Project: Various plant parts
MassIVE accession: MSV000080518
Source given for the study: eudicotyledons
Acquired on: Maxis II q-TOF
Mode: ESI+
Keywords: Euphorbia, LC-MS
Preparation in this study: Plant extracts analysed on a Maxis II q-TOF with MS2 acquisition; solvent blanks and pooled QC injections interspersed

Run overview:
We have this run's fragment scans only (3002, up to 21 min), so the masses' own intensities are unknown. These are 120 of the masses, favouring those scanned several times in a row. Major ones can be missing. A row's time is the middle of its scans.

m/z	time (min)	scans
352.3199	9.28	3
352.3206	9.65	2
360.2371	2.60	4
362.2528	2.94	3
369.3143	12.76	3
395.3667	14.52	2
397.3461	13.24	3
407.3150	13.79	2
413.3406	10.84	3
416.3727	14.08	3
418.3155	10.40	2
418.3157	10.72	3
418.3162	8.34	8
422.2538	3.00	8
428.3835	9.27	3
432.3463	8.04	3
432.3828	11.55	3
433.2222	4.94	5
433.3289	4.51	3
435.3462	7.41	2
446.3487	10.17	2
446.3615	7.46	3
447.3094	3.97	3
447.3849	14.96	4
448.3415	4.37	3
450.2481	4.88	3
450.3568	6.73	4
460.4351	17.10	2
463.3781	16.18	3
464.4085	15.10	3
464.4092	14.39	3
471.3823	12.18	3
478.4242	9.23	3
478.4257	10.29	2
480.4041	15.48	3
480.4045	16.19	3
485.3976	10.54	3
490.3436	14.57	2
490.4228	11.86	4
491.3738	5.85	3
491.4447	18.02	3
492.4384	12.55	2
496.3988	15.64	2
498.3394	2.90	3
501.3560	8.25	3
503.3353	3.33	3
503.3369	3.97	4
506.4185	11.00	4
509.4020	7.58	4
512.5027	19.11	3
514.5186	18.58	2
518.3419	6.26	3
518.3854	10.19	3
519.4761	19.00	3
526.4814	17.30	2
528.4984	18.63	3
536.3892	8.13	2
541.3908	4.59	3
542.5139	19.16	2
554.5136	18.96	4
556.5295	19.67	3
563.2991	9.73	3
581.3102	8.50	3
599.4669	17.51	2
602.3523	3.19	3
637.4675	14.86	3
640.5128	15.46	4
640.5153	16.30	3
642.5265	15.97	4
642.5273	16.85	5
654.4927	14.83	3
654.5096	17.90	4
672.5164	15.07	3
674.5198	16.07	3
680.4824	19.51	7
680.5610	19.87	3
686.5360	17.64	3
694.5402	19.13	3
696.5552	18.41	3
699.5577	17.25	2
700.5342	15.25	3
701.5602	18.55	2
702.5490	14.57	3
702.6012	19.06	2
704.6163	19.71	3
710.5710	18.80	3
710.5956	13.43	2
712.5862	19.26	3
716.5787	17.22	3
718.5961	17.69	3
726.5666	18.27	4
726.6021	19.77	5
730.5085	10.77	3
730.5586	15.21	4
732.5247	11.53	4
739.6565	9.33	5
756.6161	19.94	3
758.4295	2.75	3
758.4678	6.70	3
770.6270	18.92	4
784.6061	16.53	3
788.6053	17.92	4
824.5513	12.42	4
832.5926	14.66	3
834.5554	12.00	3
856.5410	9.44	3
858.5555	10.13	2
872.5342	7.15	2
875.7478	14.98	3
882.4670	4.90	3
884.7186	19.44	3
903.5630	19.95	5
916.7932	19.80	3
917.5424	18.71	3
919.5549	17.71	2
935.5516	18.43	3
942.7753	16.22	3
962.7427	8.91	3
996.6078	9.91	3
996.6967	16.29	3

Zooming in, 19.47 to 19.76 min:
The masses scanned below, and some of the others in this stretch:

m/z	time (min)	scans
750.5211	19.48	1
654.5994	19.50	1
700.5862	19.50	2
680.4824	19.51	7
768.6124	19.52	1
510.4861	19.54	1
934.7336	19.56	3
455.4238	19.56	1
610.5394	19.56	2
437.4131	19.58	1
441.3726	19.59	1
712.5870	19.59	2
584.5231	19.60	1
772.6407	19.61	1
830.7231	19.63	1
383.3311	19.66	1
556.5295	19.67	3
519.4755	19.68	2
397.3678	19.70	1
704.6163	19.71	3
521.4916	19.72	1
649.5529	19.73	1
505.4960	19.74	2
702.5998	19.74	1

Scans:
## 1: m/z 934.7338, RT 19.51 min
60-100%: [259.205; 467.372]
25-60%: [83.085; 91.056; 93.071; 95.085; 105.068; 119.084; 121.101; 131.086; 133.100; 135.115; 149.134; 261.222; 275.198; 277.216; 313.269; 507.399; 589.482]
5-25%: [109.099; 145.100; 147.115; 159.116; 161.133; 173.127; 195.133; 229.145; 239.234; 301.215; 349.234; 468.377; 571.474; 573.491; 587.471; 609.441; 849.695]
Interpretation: Small ions: 93.071 C7H9+, 83.085 C6H11+. No confident formula. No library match.

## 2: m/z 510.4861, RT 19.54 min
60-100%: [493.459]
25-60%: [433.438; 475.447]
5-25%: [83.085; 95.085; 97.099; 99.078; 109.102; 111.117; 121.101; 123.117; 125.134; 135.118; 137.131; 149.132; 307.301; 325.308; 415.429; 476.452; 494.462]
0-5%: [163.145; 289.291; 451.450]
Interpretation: Ion formula probably C32H64NO3+.
Fragment ions:
  493.459 C32H61O3+ (NH3 lost)
  475.447 C32H59O2+ (H2O + NH3 lost)
  451.450 C30H59O2+ (C2H5NO lost)
  433.438 C30H57O+ (C2H7NO2 lost)
  415.429 C30H55+
  325.308 C21H41O2+
  307.301 C21H39O+
  137.131 C10H17+
  111.117 C8H15+
  109.102 C8H13+
  97.099 C7H13+
  95.085 C7H11+
  83.085 C6H11+

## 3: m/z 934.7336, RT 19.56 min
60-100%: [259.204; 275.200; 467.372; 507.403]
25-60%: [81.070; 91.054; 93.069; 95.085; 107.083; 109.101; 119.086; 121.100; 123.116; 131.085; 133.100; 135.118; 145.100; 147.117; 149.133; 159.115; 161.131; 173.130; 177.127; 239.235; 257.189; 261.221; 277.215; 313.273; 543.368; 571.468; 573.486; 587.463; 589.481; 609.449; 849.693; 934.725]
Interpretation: Small ions: 81.070 C6H9+. No confident formula. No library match.

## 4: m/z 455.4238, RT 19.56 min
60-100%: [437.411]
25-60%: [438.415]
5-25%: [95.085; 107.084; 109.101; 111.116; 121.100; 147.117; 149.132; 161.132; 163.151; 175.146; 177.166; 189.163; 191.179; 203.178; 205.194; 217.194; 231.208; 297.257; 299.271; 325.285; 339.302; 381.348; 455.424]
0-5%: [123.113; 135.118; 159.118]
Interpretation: Ion formula C32H55O+; adduct and structure open.
Fragment ions:
  455.424 precursor
  437.411 C32H53+ (H2O lost)
  381.348 C28H45+ (C4H10O lost)
  339.302 C25H39+
  325.285 C24H37+
  299.271 C22H35+
  297.257 C22H33+
  231.208 C17H27+
  217.194 C16H25+
  205.194 C15H25+
  203.178 C15H23+
  191.179 C14H23+
  189.163 C14H21+
  111.116 C8H15+
  109.101 C8H13+
  107.084 C8H11+
  95.085 C7H11+

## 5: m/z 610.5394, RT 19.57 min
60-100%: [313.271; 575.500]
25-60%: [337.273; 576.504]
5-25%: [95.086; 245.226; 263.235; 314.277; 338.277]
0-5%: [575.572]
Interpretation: Ion formula C37H72NO5+; adduct and structure open. Likely class: Glycerolipids.
Fragment ions:
  575.500 C37H67O4+ (H2O + NH3 lost)
  337.273 C21H37O3+
  313.271 C19H37O3+
  263.235 C18H31O+
  245.226 C18H29+
  95.086 C7H11+

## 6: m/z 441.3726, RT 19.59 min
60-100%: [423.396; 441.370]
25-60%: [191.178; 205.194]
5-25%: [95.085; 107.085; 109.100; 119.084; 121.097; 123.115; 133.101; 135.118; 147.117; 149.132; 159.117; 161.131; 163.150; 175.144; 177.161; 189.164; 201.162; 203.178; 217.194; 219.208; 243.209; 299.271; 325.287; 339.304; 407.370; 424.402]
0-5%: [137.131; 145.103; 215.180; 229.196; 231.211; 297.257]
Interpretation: Ion formula C30H49O2+; adduct and structure open.
Fragment ions:
  441.370 precursor
  339.304 C25H39+
  325.287 C24H37+
  299.271 C22H35+
  297.257 C22H33+
  243.209 C18H27+
  231.211 C17H27+
  229.196 C17H25+
  219.208 C16H27+
  217.194 C16H25+
  215.180 C16H23+
  205.194 C15H25+
  203.178 C15H23+
  201.162 C15H21+
  191.178 C14H23+
  189.164 C14H21+
  137.131 C10H17+
  119.084 C9H11+
  109.100 C8H13+
  107.085 C8H11+
  95.085 C7H11+

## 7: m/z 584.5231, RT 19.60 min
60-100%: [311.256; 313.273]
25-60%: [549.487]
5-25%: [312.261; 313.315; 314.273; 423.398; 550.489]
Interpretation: Level 3: DG 16:0_16:1 | C35H66O5 | [M+NH4]+. Chain lengths come from the fragments; sn-positions and double-bond positions are open.
Fragment ions:
  549.487 C35H65O4+ (H2O + NH3 lost)
  313.273 C19H37O3+
  311.256 C19H35O3+

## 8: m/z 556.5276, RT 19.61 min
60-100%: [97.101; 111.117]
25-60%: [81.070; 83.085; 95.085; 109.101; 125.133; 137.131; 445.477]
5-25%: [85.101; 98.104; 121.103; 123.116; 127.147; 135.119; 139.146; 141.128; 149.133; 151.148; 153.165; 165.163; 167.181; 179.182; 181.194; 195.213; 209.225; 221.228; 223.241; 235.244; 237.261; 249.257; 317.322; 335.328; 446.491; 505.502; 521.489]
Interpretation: C34H70NO4+; most likely C34H66O4 as [M+NH4]+. No structure assigned.
Fragment ions:
  521.489 C34H65O3+ (H2O + NH3 lost)
  445.477 C32H61+
  249.257 C18H33+
  235.244 C17H31+
  223.241 C16H31+
  221.228 C16H29+
  209.225 C15H29+
  181.194 C13H25+
  167.181 C12H23+
  165.163 C12H21+
  153.165 C11H21+
  151.148 C11H19+
  141.128 C9H17O+
  139.146 C10H19+
  137.131 C10H17+
  127.147 C9H19+
  125.133 C9H17+
  111.117 C8H15+
  109.101 C8H13+
  97.101 C7H13+
  95.085 C7H11+
  85.101 C6H13+
  83.085 C6H11+
  81.070 C6H9+

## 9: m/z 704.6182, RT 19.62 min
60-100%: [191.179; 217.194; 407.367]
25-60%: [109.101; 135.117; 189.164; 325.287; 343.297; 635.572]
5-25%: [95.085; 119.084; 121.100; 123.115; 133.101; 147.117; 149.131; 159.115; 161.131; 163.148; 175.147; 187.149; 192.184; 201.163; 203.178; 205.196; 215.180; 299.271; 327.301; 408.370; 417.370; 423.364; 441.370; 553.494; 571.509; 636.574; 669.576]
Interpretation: C44H82NO5+; most likely C44H78O5 as [M+NH4]+. No structure assigned.
Fragment ions:
  669.576 C44H77O4+ (H2O + NH3 lost)
  571.509 C38H67O3+
  417.370 C28H49O2+
  343.297 C24H39O+
  327.301 C24H39+
  325.287 C24H37+
  299.271 C22H35+
  217.194 C16H25+
  215.180 C16H23+
  205.196 C15H25+
  203.178 C15H23+
  201.163 C15H21+
  191.179 C14H23+
  189.164 C14H21+
  187.149 C14H19+
  119.084 C9H11+
  109.101 C8H13+
  95.085 C7H11+

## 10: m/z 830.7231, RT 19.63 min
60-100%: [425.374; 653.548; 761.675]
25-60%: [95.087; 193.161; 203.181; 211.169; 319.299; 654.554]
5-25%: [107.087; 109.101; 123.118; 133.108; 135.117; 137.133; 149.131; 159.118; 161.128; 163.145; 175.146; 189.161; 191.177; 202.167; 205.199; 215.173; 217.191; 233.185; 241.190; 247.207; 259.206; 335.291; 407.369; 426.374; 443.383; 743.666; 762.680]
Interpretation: Small ions: 137.133 C10H17+, 95.087 C7H11+. No confident formula. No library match.

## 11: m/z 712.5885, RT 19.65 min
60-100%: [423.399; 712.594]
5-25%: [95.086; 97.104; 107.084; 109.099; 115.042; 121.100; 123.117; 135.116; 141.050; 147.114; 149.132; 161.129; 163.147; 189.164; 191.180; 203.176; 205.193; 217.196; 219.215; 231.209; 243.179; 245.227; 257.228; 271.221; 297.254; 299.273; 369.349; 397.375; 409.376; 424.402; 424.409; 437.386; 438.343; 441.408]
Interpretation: Ion formula probably C46H79O5+. The selected precursor is its M+1 isotope peak.

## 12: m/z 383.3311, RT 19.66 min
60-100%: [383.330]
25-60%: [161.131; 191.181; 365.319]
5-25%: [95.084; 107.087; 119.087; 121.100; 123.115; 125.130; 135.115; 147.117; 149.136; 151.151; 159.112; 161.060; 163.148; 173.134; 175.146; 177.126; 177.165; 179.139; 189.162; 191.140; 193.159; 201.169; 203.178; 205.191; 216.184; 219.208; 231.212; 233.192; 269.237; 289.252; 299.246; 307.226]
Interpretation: Ion formula C27H43O+; adduct and structure open.
Fragment ions:
  383.330 precursor
  365.319 C27H41+ (H2O lost)
  289.252 C20H33O+ (C7H10 lost)
  233.192 C16H25O+
  231.212 C17H27+
  219.208 C16H27+
  203.178 C15H23+
  193.159 C13H21O+
  191.181 C14H23+
  189.162 C14H21+
  177.165 C13H21+
  177.126 C12H17O+
  173.134 C13H17+
  125.130 C9H17+
  119.087 C9H11+
  107.087 C8H11+
  95.084 C7H11+

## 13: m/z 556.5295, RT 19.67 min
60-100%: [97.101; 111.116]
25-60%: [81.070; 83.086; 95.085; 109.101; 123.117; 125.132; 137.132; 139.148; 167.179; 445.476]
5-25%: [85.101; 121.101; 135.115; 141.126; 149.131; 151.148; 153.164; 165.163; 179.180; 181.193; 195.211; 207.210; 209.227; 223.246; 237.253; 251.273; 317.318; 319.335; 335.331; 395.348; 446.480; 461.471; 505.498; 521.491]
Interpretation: C34H70NO4+; most likely C34H66O4 as [M+NH4]+. No structure assigned.
Fragment ions:
  521.491 C34H65O3+ (H2O + NH3 lost)
  461.471 C32H61O+
  445.476 C32H61+
  251.273 C18H35+
  209.227 C15H29+
  207.210 C15H27+
  195.211 C14H27+
  181.193 C13H25+
  179.180 C13H23+
  167.179 C12H23+
  165.163 C12H21+
  153.164 C11H21+
  151.148 C11H19+
  141.126 C9H17O+
  139.148 C10H19+
  137.132 C10H17+
  125.132 C9H17+
  111.116 C8H15+
  109.101 C8H13+
  97.101 C7H13+
  95.085 C7H11+
  85.101 C6H13+
  83.086 C6H11+
  81.070 C6H9+

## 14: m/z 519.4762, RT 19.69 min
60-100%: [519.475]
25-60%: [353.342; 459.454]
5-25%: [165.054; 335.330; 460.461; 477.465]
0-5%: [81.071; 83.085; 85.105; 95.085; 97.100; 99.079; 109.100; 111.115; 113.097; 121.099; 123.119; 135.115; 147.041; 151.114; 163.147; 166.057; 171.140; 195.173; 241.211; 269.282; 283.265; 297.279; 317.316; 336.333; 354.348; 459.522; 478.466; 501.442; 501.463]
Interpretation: Formula only (level 4): C34H62O3, [M+H]+.
Fragment ions:
  519.475 precursor
  501.463 C34H61O2+ (H2O lost)
  477.465 C32H61O2+ (C2H2O lost)
  459.454 C32H59O+ (C2H4O2 lost)
  353.342 C23H45O2+
  335.330 C23H43O+
  317.316 C23H41+
  297.279 C19H37O2+
  283.265 C18H35O2+
  269.282 C18H37O+
  195.173 C13H23O+
  113.097 C7H13O+
  111.115 C8H15+
  109.100 C8H13+
  99.079 C6H11O+
  97.100 C7H13+
  95.085 C7H11+
  83.085 C6H11+
  81.071 C6H9+

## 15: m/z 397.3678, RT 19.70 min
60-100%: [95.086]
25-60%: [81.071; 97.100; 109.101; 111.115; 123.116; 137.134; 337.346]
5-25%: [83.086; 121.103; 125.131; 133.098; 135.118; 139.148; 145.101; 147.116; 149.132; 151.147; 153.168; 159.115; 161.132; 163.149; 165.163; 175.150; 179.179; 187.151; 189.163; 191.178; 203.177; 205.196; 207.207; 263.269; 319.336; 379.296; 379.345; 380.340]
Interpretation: Ion formula C25H49O3+; adduct and structure open.
Fragment ions:
  337.346 C23H45O+ (C2H4O2 lost)
  319.336 C23H43+ (C2H6O3 lost)
  205.196 C15H25+
  203.177 C15H23+
  191.178 C14H23+
  189.163 C14H21+
  179.179 C13H23+
  165.163 C12H21+
  151.147 C11H19+
  145.101 C11H13+
  139.148 C10H19+
  137.134 C10H17+
  125.131 C9H17+
  111.115 C8H15+
  109.101 C8H13+
  97.100 C7H13+
  95.086 C7H11+
  83.086 C6H11+
  81.071 C6H9+

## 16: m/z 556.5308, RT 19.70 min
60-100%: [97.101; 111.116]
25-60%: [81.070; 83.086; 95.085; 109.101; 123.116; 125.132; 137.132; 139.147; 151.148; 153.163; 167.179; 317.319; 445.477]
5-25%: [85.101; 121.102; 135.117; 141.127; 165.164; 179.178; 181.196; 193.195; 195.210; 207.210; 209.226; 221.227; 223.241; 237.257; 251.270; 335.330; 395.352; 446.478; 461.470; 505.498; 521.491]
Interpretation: C34H70NO4+; most likely C34H66O4 as [M+NH4]+. No structure assigned.
Fragment ions:
  521.491 C34H65O3+ (H2O + NH3 lost)
  461.470 C32H61O+
  445.477 C32H61+
  251.270 C18H35+
  237.257 C17H33+
  223.241 C16H31+
  221.227 C16H29+
  209.226 C15H29+
  207.210 C15H27+
  195.210 C14H27+
  193.195 C14H25+
  181.196 C13H25+
  179.178 C13H23+
  167.179 C12H23+
  165.164 C12H21+
  153.163 C11H21+
  151.148 C11H19+
  141.127 C9H17O+
  139.147 C10H19+
  137.132 C10H17+
  125.132 C9H17+
  111.116 C8H15+
  109.101 C8H13+
  97.101 C7H13+
  95.085 C7H11+
  85.101 C6H13+
  83.086 C6H11+
  81.070 C6H9+

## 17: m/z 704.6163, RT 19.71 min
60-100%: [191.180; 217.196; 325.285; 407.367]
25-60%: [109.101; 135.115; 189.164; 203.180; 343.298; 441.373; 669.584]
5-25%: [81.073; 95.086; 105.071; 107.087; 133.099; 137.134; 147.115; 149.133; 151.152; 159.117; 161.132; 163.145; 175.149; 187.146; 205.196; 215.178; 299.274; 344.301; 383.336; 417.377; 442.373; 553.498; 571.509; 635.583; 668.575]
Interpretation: Ion formula C44H82NO5+; adduct and structure open.
Fragment ions:
  669.584 C44H77O4+ (H2O + NH3 lost)
  571.509 C38H67O3+
  343.298 C24H39O+
  325.285 C24H37+
  299.274 C22H35+
  217.196 C16H25+
  215.178 C16H23+
  205.196 C15H25+
  203.180 C15H23+
  191.180 C14H23+
  189.164 C14H21+
  187.146 C14H19+
  109.101 C8H13+
  107.087 C8H11+
  105.071 C8H9+
  95.086 C7H11+

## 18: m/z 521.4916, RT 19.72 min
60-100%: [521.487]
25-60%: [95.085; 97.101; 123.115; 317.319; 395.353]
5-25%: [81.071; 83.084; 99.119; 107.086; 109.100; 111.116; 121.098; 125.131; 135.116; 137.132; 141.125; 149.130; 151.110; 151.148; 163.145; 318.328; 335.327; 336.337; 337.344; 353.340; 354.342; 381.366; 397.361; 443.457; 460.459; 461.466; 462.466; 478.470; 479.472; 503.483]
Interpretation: Comes out with scan 8, and together they fit one molecule, C34H66O4, as [M+NH4]+ there and [M+H-H2O]+ here. The ion is then C34H65O3+.
Fragment ions:
  521.487 precursor
  503.483 C34H63O2+ (H2O lost)
  461.466 C32H61O+ (C2H4O2 lost)
  443.457 C32H59+ (C2H6O3 lost)
  395.353 C25H47O3+
  353.340 C23H45O2+
  337.344 C23H45O+
  335.327 C23H43O+
  317.319 C23H41+
  151.148 C11H19+
  151.110 C10H15O+
  141.125 C9H17O+
  137.132 C10H17+
  125.131 C9H17+
  111.116 C8H15+
  109.100 C8H13+
  107.086 C8H11+
  97.101 C7H13+
  95.085 C7H11+
  83.084 C6H11+
  81.071 C6H9+

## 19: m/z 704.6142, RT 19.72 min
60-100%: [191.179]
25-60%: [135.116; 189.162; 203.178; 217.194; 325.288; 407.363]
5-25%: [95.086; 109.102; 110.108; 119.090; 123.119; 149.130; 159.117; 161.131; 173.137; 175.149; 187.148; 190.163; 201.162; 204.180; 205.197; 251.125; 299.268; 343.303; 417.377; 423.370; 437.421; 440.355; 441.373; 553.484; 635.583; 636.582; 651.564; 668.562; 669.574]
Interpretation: Ion formula C44H82NO5+; adduct and structure open.
Fragment ions:
  669.574 C44H77O4+ (H2O + NH3 lost)
  651.564 C44H75O3+ (2 H2O + NH3 lost)
  553.484 C34H65O5+
  343.303 C24H39O+
  325.288 C24H37+
  251.125 C14H19O4+
  217.194 C16H25+
  205.197 C15H25+
  203.178 C15H23+
  201.162 C15H21+
  191.179 C14H23+
  189.162 C14H21+
  187.148 C14H19+
  109.102 C8H13+
  95.086 C7H11+

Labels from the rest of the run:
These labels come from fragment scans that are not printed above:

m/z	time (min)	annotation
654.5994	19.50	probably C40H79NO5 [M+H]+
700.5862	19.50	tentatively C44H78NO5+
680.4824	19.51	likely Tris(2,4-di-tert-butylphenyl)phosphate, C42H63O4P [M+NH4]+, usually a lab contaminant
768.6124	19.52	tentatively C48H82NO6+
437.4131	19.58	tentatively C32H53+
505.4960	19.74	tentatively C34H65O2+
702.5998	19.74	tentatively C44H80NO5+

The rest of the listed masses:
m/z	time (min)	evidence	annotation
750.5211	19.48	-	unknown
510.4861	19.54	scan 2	tentatively C32H64NO3+
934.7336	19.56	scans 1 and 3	unknown
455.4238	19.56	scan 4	C32H55O+
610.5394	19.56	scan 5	C37H72NO5+
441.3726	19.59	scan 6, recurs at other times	C30H49O2+ (perhaps background, or a peak's tail)
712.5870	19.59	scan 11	perhaps an isotope peak of C46H79O5+
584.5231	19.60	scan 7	DG 16:0_16:1, C35H66O5 [M+NH4]+
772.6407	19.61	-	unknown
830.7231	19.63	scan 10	unknown
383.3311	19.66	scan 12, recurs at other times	C27H43O+ (perhaps background, or a peak's tail)
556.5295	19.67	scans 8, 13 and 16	probably C34H66O4 [M+NH4]+
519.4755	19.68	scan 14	probably C34H62O3 [M+H]+
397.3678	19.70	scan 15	C25H49O3+
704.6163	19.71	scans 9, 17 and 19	probably C44H78O5 [M+NH4]+
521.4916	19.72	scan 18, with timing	probably [M+H-H2O]+ of the molecule that gives 556.5295 (C34H66O4)
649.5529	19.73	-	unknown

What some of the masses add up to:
- At 19.67 min, 2 masses probably come from one molecule, C34H66O4: 556.5295 [M+NH4]+ and 521.4916 [M+H-H2O]+.